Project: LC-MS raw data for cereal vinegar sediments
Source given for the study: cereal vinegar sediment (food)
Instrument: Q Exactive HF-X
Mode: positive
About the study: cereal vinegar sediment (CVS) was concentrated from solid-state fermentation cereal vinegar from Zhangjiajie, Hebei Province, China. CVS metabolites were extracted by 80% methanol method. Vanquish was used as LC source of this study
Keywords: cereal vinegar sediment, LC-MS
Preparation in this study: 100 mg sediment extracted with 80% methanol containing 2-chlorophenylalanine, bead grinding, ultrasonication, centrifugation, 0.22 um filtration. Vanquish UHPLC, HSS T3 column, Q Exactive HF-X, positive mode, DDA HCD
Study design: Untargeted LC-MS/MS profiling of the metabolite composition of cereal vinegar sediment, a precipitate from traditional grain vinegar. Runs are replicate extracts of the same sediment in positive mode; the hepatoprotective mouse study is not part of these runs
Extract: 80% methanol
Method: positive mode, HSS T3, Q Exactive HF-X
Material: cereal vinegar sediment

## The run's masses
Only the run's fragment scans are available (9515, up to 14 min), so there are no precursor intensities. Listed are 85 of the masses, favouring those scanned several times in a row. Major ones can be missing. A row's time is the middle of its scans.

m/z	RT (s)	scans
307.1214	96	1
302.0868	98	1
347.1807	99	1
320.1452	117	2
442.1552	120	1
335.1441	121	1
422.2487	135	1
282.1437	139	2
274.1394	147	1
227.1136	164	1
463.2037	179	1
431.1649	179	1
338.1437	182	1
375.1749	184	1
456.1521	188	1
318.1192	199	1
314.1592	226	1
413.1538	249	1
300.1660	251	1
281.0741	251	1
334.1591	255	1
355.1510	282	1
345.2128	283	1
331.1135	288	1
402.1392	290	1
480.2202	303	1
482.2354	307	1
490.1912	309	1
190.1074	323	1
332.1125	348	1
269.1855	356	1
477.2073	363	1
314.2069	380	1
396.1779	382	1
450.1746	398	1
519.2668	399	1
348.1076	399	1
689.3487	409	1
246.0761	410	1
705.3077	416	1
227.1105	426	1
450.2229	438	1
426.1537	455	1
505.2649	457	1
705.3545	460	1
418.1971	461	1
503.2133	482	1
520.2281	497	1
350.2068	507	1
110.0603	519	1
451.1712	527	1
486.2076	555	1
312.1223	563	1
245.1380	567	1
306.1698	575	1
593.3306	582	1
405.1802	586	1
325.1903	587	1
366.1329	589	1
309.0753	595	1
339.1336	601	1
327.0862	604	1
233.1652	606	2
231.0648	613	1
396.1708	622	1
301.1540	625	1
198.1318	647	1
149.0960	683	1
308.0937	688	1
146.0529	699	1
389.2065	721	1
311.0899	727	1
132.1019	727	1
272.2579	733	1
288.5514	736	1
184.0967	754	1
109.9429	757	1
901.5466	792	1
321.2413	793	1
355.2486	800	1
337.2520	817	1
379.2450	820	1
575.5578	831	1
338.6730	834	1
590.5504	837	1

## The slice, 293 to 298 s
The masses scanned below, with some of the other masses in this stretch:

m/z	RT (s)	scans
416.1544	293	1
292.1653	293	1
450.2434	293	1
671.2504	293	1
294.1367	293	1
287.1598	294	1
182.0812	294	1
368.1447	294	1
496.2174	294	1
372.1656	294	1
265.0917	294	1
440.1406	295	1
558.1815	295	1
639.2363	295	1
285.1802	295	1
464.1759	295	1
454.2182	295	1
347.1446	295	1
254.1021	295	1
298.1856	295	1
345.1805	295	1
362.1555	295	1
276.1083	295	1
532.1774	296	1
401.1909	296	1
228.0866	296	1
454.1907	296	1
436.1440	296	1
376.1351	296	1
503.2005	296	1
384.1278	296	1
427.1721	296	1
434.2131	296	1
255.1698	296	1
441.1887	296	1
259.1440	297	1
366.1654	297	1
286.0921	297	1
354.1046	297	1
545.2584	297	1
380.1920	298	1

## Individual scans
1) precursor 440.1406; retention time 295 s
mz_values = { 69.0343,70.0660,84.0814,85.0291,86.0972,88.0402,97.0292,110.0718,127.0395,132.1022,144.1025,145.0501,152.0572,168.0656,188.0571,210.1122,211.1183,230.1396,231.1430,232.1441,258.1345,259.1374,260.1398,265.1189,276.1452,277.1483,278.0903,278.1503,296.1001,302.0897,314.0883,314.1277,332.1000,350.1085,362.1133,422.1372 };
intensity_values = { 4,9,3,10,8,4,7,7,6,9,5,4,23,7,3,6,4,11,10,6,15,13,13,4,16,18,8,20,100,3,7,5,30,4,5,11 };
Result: Best ion formula, uncertain: C17H22N5O9+.
Fragment ions:
- 314.0883 C13H16NO8+ loss of C4H6N4O
- 296.1001 C11H14N5O5+ loss of C6H8O4
- 278.1503 C14H20N3O3+ loss of C3H2N2O6
- 278.0903 C11H12N5O4+ loss of C6H10O5
- 260.1398 C14H18N3O2+ loss of C3H4N2O7
- 168.0656 C8H10NO3+
- 152.0572 C5H6N5O+
- 145.0501 C6H9O4+
- 144.1025 C7H14NO2+
- 132.1022 C6H14NO2+
- 127.0395 C6H7O3+
- 110.0718 C5H8N3+
- 97.0292 C5H5O2+
- 88.0402 C3H6NO2+
- 86.0972 C5H12N+
- 85.0291 C4H5O2+
- 70.0660 C4H8N+
- 69.0343 C4H5O+

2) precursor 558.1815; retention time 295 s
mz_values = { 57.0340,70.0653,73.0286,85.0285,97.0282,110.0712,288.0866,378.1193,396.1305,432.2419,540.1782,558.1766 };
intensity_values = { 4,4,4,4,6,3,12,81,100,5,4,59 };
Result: Losses from the precursor: C6H10O5 to 396.1305, C6H12O6 to 378.1193. Formula: undetermined. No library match.

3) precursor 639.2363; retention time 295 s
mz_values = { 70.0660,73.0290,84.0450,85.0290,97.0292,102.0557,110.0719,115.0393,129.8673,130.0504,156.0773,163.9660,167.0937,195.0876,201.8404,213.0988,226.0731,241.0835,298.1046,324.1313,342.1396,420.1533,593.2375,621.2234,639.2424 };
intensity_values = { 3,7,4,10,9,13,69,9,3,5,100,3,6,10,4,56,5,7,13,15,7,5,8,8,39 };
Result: Small ions: 167.0937 C7H11N4O+, 156.0773 C6H10N3O2+, 115.0393 C5H7O3+, 110.0719 C5H8N3+, 102.0557 C4H8NO2+, 97.0292 C5H5O2+, 85.0290 C4H5O2+, 73.0290 C3H5O2+. Candidate ion formulas, none certain: C24H39N4O16+, score 0.33. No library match.

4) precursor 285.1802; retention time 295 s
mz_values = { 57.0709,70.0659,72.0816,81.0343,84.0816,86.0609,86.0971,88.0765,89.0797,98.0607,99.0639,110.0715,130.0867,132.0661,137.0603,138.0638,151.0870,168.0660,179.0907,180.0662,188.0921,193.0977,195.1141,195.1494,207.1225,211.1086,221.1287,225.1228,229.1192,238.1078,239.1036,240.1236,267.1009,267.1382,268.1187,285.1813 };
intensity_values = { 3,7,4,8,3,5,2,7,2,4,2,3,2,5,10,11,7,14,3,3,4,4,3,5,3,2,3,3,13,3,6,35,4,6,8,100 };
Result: Losses from the precursor: C2H7N to 240.1236, C4H8 to 229.1192. Small ions: 168.0660 C8H10NO3+, 151.0870 C8H11N2O+, 132.0661 C5H10NO3+, 130.0867 C6H12NO2+, 110.0715 C5H8N3+, 98.0607 C5H8NO+, 88.0765 C4H10NO+, 86.0971 C5H12N+, 86.0609 C4H8NO+, 84.0816 C5H10N+, 81.0343 C5H5O+, 72.0816 C4H10N+, 70.0659 C4H8N+. Formula: undetermined. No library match.

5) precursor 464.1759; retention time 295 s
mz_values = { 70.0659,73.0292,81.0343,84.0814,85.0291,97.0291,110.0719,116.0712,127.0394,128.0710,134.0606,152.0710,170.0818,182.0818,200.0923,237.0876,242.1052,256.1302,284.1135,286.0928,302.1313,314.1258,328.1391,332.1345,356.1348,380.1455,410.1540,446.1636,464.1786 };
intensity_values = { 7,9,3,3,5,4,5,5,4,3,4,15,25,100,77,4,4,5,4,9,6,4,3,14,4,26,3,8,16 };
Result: Ion C19H30NO12+, likely [M+H]+ of C19H29NO12; structure open.
Fragment ions:
- 464.1786 precursor
- 332.1345 C14H22NO8+ loss of C5H8O4
- 286.0928 C12H16NO7+ loss of C7H14O5
- 200.0923 C9H14NO4+
- 182.0818 C9H12NO3+
- 170.0818 C8H12NO3+
- 152.0710 C8H10NO2+
- 134.0606 C8H8NO+
- 116.0712 C5H10NO2+
- 97.0291 C5H5O2+
- 85.0291 C4H5O2+
- 73.0292 C3H5O2+
- 70.0659 C4H8N+

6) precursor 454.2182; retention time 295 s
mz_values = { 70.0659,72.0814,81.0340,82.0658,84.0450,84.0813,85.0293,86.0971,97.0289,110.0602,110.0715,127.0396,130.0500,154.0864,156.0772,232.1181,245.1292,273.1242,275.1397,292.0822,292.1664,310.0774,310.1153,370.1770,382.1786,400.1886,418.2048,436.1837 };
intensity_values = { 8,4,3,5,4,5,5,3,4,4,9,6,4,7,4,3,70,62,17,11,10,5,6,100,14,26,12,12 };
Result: Losses from the precursor: 3 H2O to 400.1886, C6H10O5 to 292.1664. Candidate ion formulas, none certain: C21H32N3O8+, score 0.54. Top candidate: [M+H]+ of C21H31N3O8. Under C21H32N3O8+: assigned ions: 400.1886 C21H26N3O5+, 382.1786 C21H24N3O4+, 370.1770 C20H24N3O4+, 292.1664 C15H22N3O3+, 292.0822 C14H14NO6+, 275.1397 C15H19N2O3+, 273.1242 C15H17N2O3+, 245.1292 C14H17N2O2+, 154.0864 C8H12NO2+, 127.0396 C6H7O3+, 110.0715 C5H8N3+, 97.0289 C5H5O2+, 85.0293 C4H5O2+, 84.0813 C5H10N+, 84.0450 C4H6NO+, 82.0658 C5H8N+, 70.0659 C4H8N+. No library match.

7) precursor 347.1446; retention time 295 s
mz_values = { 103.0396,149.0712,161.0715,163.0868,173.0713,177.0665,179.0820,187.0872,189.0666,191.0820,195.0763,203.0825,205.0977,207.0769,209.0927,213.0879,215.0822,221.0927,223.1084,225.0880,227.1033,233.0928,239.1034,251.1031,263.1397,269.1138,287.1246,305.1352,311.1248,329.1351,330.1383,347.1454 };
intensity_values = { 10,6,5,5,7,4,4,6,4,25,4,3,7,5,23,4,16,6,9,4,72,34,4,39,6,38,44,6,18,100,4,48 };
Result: Ion C14H23N2O8+, likely [M+H]+ of C14H22N2O8; structure open. Likely class: Diazines.
Fragment ions:
- 347.1454 precursor
- 329.1351 C14H21N2O7+ loss of H2O
- 311.1248 C14H19N2O6+ loss of 2 H2O
- 305.1352 C12H21N2O7+ loss of C2H2O
- 287.1246 C12H19N2O6+ loss of C2H4O2
- 269.1138 C12H17N2O5+ loss of C2H6O3
- 251.1031 C12H15N2O4+
- 233.0928 C12H13N2O3+
- 227.1033 C10H15N2O4+ loss of C4H8O4
- 223.1084 C11H15N2O3+ loss of C3H8O5
- 221.0927 C11H13N2O3+
- 215.0822 C12H11N2O2+
- 209.0927 C10H13N2O3+ loss of C4H10O5
- 205.0977 C11H13N2O2+
- 187.0872 C11H11N2O+
- 179.0820 C9H11N2O2+ loss of C5H12O6
- 173.0713 C10H9N2O+
- 163.0868 C9H11N2O+ loss of C5H12O7
- 161.0715 C9H9N2O+
- 149.0712 C8H9N2O+ loss of C6H14O7
- 103.0396 C4H7O3+

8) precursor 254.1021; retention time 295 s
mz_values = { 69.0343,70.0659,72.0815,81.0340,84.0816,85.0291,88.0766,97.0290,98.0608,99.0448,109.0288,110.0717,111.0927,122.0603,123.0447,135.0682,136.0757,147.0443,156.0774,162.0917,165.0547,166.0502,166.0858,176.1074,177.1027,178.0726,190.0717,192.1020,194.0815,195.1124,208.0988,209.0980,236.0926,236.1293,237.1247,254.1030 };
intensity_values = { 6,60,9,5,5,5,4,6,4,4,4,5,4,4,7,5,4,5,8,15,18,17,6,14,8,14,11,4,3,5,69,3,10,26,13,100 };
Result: Ion C12H16NO5+, likely [M+H]+ of C12H15NO5; structure open.
Fragment ions:
- 254.1030 precursor
- 236.0926 C12H14NO4+ loss of H2O
- 194.0815 C10H12NO3+ loss of C2H4O2
- 192.1020 C11H14NO2+ loss of CH2O3
- 190.0717 C7H12NO5+ loss of C5H4
- 178.0726 C6H12NO5+ loss of C6H4
- 176.1074 C11H14NO+ loss of CH2O4
- 166.0502 C8H8NO3+ loss of C4H8O2
- 165.0547 C9H9O3+ loss of C3H7NO2
- 162.0917 C10H12NO+ loss of C2H4O4
- 147.0443 C9H7O2+ loss of C3H9NO3
- 136.0757 C8H10NO+ loss of C4H6O4
- 123.0447 C7H7O2+ loss of C5H9NO3
- 122.0603 C7H8NO+ loss of C5H8O4
- 109.0288 C6H5O2+ loss of C6H11NO3
- 99.0448 C5H7O2+ loss of C7H9NO3
- 98.0608 C5H8NO+ loss of C7H8O4
- 97.0290 C5H5O2+ loss of C7H11NO3
- 88.0766 C4H10NO+ loss of C8H6O4
- 85.0291 C4H5O2+ loss of C8H11NO3
- 84.0816 C5H10N+ loss of C7H6O5
- 81.0340 C5H5O+ loss of C7H11NO4
- 72.0815 C4H10N+ loss of C8H6O5
- 70.0659 C4H8N+ loss of C8H8O5
- 69.0343 C4H5O+ loss of C8H11NO4

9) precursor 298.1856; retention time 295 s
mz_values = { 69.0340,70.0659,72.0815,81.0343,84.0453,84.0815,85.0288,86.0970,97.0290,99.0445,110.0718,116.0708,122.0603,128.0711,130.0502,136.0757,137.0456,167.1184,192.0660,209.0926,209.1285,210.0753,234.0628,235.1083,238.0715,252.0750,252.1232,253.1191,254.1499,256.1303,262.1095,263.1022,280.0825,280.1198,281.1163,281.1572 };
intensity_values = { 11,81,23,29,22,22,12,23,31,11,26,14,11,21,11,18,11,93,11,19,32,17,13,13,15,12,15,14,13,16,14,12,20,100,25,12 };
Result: Small ions: 128.0711 C6H10NO2+, 122.0603 C7H8NO+, 116.0708 C5H10NO2+, 99.0445 C5H7O2+, 97.0290 C5H5O2+, 86.0970 C5H12N+, 85.0288 C4H5O2+, 84.0815 C5H10N+, 84.0453 C4H6NO+, 81.0343 C5H5O+, 72.0815 C4H10N+, 70.0659 C4H8N+, 69.0340 C4H5O+. Formula: undetermined. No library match.

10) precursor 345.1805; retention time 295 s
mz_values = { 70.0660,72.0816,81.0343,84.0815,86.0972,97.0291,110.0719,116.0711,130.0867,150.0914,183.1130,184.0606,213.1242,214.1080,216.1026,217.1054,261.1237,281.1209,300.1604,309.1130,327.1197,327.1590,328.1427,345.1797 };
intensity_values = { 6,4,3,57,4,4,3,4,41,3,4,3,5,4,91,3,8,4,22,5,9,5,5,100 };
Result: Losses from the precursor: CH3NO to 300.1604. Candidate ion formulas, none certain: C19H25N2O4+, score 0.69. Top candidate: [M+H]+ of C19H24N2O4. Under C19H25N2O4+: fragments: 300.1604 C18H22NO3+, 261.1237 C14H17N2O3+, 216.1026 C13H14NO2+, 214.1080 C10H16NO4+, 213.1242 C10H17N2O3+, 183.1130 C9H15N2O2+, 130.0867 C6H12NO2+, 116.0711 C5H10NO2+, 97.0291 C5H5O2+, 86.0972 C5H12N+, 84.0815 C5H10N+, 72.0816 C4H10N+, 70.0660 C4H8N+. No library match.

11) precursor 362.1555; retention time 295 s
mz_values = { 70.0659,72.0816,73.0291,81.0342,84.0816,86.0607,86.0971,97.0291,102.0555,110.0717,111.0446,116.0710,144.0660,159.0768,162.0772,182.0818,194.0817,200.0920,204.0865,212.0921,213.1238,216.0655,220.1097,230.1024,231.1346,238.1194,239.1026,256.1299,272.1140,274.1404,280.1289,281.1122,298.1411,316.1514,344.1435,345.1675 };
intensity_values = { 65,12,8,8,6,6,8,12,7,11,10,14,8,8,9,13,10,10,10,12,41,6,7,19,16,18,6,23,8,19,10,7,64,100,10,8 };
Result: Best ion formula, uncertain: C14H24N3O8+.
Fragment ions:
- 316.1514 C13H22N3O6+ loss of CH2O2
- 298.1411 C13H20N3O5+ loss of CH2O2 + H2O
- 274.1404 C11H20N3O5+ loss of C3H4O3
- 272.1140 C12H18NO6+ loss of C2H6N2O2
- 256.1299 C11H18N3O4+ loss of C3H6O4
- 238.1194 C11H16N3O3+ loss of C3H8O5
- 231.1346 C10H19N2O4+ loss of C4H5NO4
- 230.1024 C10H16NO5+ loss of C4H8N2O3
- 220.1097 C11H14N3O2+
- 216.0655 C12H10NO3+
- 213.1238 C10H17N2O3+ loss of C4H7NO5
- 212.0921 C10H14NO4+ loss of C4H10N2O4
- 200.0920 C9H14NO4+ loss of C5H10N2O4
- 194.0817 C10H12NO3+ loss of C4H12N2O5
- 182.0818 C9H12NO3+ loss of C5H12N2O5
- 162.0772 C6H12NO4+
- 159.0768 C6H11N2O3+
- 144.0660 C6H10NO3+
- 116.0710 C5H10NO2+
- 111.0446 C6H7O2+
- 110.0717 C5H8N3+
- 102.0555 C4H8NO2+
- 97.0291 C5H5O2+
- 86.0971 C5H12N+
- 86.0607 C4H8NO+
- 84.0816 C5H10N+
- 81.0342 C5H5O+
- 73.0291 C3H5O2+
- 72.0816 C4H10N+
- 70.0659 C4H8N+

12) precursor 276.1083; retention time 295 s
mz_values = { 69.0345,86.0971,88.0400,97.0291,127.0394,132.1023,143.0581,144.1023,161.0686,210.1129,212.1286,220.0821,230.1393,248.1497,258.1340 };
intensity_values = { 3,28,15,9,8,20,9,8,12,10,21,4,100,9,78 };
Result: Small ions: 144.1023 C7H14NO2+, 132.1023 C6H14NO2+, 127.0394 C6H7O3+, 97.0291 C5H5O2+, 88.0400 C3H6NO2+, 86.0971 C5H12N+. Formula: undetermined. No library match.

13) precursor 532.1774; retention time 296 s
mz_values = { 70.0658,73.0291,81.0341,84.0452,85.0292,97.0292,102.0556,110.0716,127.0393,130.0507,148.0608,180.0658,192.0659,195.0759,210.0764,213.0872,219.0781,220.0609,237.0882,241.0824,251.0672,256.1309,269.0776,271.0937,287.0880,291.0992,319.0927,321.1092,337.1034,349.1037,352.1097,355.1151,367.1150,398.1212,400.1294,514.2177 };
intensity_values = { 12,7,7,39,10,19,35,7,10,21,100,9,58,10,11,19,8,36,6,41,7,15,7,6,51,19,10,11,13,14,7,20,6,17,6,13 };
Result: Small ions: 130.0507 C5H8NO3+, 127.0393 C6H7O3+, 110.0716 C5H8N3+, 102.0556 C4H8NO2+, 97.0292 C5H5O2+, 85.0292 C4H5O2+, 84.0452 C4H6NO+, 81.0341 C5H5O+, 73.0291 C3H5O2+, 70.0658 C4H8N+. Candidate ion formulas, none certain: C21H30N3O13+, score 0.10. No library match.

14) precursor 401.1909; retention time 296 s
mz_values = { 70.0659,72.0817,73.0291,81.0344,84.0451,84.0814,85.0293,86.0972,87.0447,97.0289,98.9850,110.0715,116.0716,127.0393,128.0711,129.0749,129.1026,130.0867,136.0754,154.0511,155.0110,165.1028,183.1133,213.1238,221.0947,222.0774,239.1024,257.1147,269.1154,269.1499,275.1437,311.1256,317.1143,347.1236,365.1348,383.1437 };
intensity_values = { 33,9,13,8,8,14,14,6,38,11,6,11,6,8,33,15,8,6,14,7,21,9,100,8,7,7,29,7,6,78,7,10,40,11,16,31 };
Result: Losses from the precursor: C5H8O4 to 269.1499. Small ions: 165.1028 C9H13N2O+, 154.0511 C7H8NO3+, 130.0867 C6H12NO2+, 129.1026 C6H13N2O+, 128.0711 C6H10NO2+, 127.0393 C6H7O3+, 116.0716 C5H10NO2+, 110.0715 C5H8N3+, 97.0289 C5H5O2+, 87.0447 C4H7O2+, 86.0972 C5H12N+, 85.0293 C4H5O2+, 84.0814 C5H10N+, 84.0451 C4H6NO+, 81.0344 C5H5O+, 73.0291 C3H5O2+, 72.0817 C4H10N+, 70.0659 C4H8N+. Formula: undetermined. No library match.

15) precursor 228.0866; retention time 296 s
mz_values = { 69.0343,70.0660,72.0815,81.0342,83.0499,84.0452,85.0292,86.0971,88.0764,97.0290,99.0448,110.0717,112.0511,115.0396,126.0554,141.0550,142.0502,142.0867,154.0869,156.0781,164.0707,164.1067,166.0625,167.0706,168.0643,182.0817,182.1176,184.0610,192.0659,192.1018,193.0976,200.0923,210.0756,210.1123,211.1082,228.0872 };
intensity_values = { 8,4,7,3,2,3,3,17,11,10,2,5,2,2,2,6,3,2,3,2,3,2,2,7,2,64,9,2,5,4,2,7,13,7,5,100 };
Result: Composition C10H14NO5+; not identified further. Likely class: Carboxylic acids and derivatives.
Fragment ions:
- 228.0872 precursor
- 200.0923 C9H14NO4+ loss of CO
- 192.0659 C10H10NO3+ loss of 2 H2O
- 182.0817 C9H12NO3+ loss of CH2O2
- 167.0706 C9H11O3+ loss of CH3NO2
- 164.0707 C9H10NO2+ loss of CH2O2 + H2O
- 154.0869 C8H12NO2+ loss of C2H2O3
- 142.0502 C6H8NO3+ loss of C4H6O2
- 141.0550 C7H9O3+ loss of C3H5NO2
- 97.0290 C5H5O2+ loss of C5H9NO3
- 88.0764 C4H10NO+ loss of C6H4O4
- 85.0292 C4H5O2+ loss of C6H9NO3
- 84.0452 C4H6NO+ loss of C6H8O4
- 81.0342 C5H5O+ loss of C5H9NO4
- 72.0815 C4H10N+ loss of C6H4O5
- 70.0660 C4H8N+ loss of C6H6O5
- 69.0343 C4H5O+ loss of C6H9NO4

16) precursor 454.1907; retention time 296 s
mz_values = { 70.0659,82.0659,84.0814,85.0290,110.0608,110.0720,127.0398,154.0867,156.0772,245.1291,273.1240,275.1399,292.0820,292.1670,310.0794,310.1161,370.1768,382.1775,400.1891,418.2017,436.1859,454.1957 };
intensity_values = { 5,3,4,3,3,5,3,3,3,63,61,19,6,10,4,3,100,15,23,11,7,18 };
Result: Small ions: 110.0720 C5H8N3+, 70.0659 C4H8N+. Formula: undetermined. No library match.

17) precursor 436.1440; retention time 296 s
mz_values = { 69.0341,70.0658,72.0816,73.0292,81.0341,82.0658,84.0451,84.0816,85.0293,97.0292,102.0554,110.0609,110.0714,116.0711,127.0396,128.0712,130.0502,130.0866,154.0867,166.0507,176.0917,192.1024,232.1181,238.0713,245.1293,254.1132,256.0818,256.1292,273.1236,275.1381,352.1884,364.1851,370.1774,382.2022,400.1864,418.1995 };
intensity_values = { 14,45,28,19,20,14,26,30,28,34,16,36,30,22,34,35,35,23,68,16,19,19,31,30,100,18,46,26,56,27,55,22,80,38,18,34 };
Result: Losses from the precursor: C6H12O6 to 256.0818. Small ions: 154.0867 C8H12NO2+, 130.0866 C6H12NO2+, 130.0502 C5H8NO3+, 128.0712 C6H10NO2+, 127.0396 C6H7O3+, 116.0711 C5H10NO2+, 110.0714 C5H8N3+, 110.0609 C6H8NO+, 102.0554 C4H8NO2+, 97.0292 C5H5O2+, 85.0293 C4H5O2+, 84.0816 C5H10N+, 84.0451 C4H6NO+, 82.0658 C5H8N+, 81.0341 C5H5O+, 73.0292 C3H5O2+, 72.0816 C4H10N+, 70.0658 C4H8N+, 69.0341 C4H5O+. Formula: undetermined. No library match.

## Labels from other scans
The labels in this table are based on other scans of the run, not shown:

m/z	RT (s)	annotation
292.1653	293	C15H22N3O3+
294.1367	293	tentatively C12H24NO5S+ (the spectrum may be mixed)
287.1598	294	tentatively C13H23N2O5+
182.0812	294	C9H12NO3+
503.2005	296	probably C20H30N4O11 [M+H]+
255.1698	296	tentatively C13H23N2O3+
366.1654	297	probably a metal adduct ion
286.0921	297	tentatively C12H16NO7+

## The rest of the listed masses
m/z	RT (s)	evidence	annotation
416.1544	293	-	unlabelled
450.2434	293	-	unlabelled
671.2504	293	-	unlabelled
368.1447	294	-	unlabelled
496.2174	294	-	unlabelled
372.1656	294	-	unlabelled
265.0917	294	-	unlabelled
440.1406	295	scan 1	tentatively C17H22N5O9+
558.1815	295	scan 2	unlabelled
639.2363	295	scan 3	unlabelled
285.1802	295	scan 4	unlabelled
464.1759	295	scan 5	probably C19H29NO12 [M+H]+
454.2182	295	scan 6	unlabelled
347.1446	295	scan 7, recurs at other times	probably C14H22N2O8 [M+H]+ (perhaps background, or a peak's tail)
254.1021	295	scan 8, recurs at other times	probably C12H15NO5 [M+H]+ (perhaps background, or a peak's tail)
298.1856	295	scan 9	unlabelled
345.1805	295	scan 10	unlabelled
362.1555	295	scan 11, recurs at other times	tentatively C14H24N3O8+ (perhaps background, or a peak's tail)
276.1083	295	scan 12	unlabelled
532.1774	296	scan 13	unlabelled
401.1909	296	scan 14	unlabelled
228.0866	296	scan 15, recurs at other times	C10H14NO5+ (perhaps background, or a peak's tail)
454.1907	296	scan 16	unlabelled
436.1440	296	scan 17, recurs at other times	unlabelled (perhaps background, or a peak's tail)
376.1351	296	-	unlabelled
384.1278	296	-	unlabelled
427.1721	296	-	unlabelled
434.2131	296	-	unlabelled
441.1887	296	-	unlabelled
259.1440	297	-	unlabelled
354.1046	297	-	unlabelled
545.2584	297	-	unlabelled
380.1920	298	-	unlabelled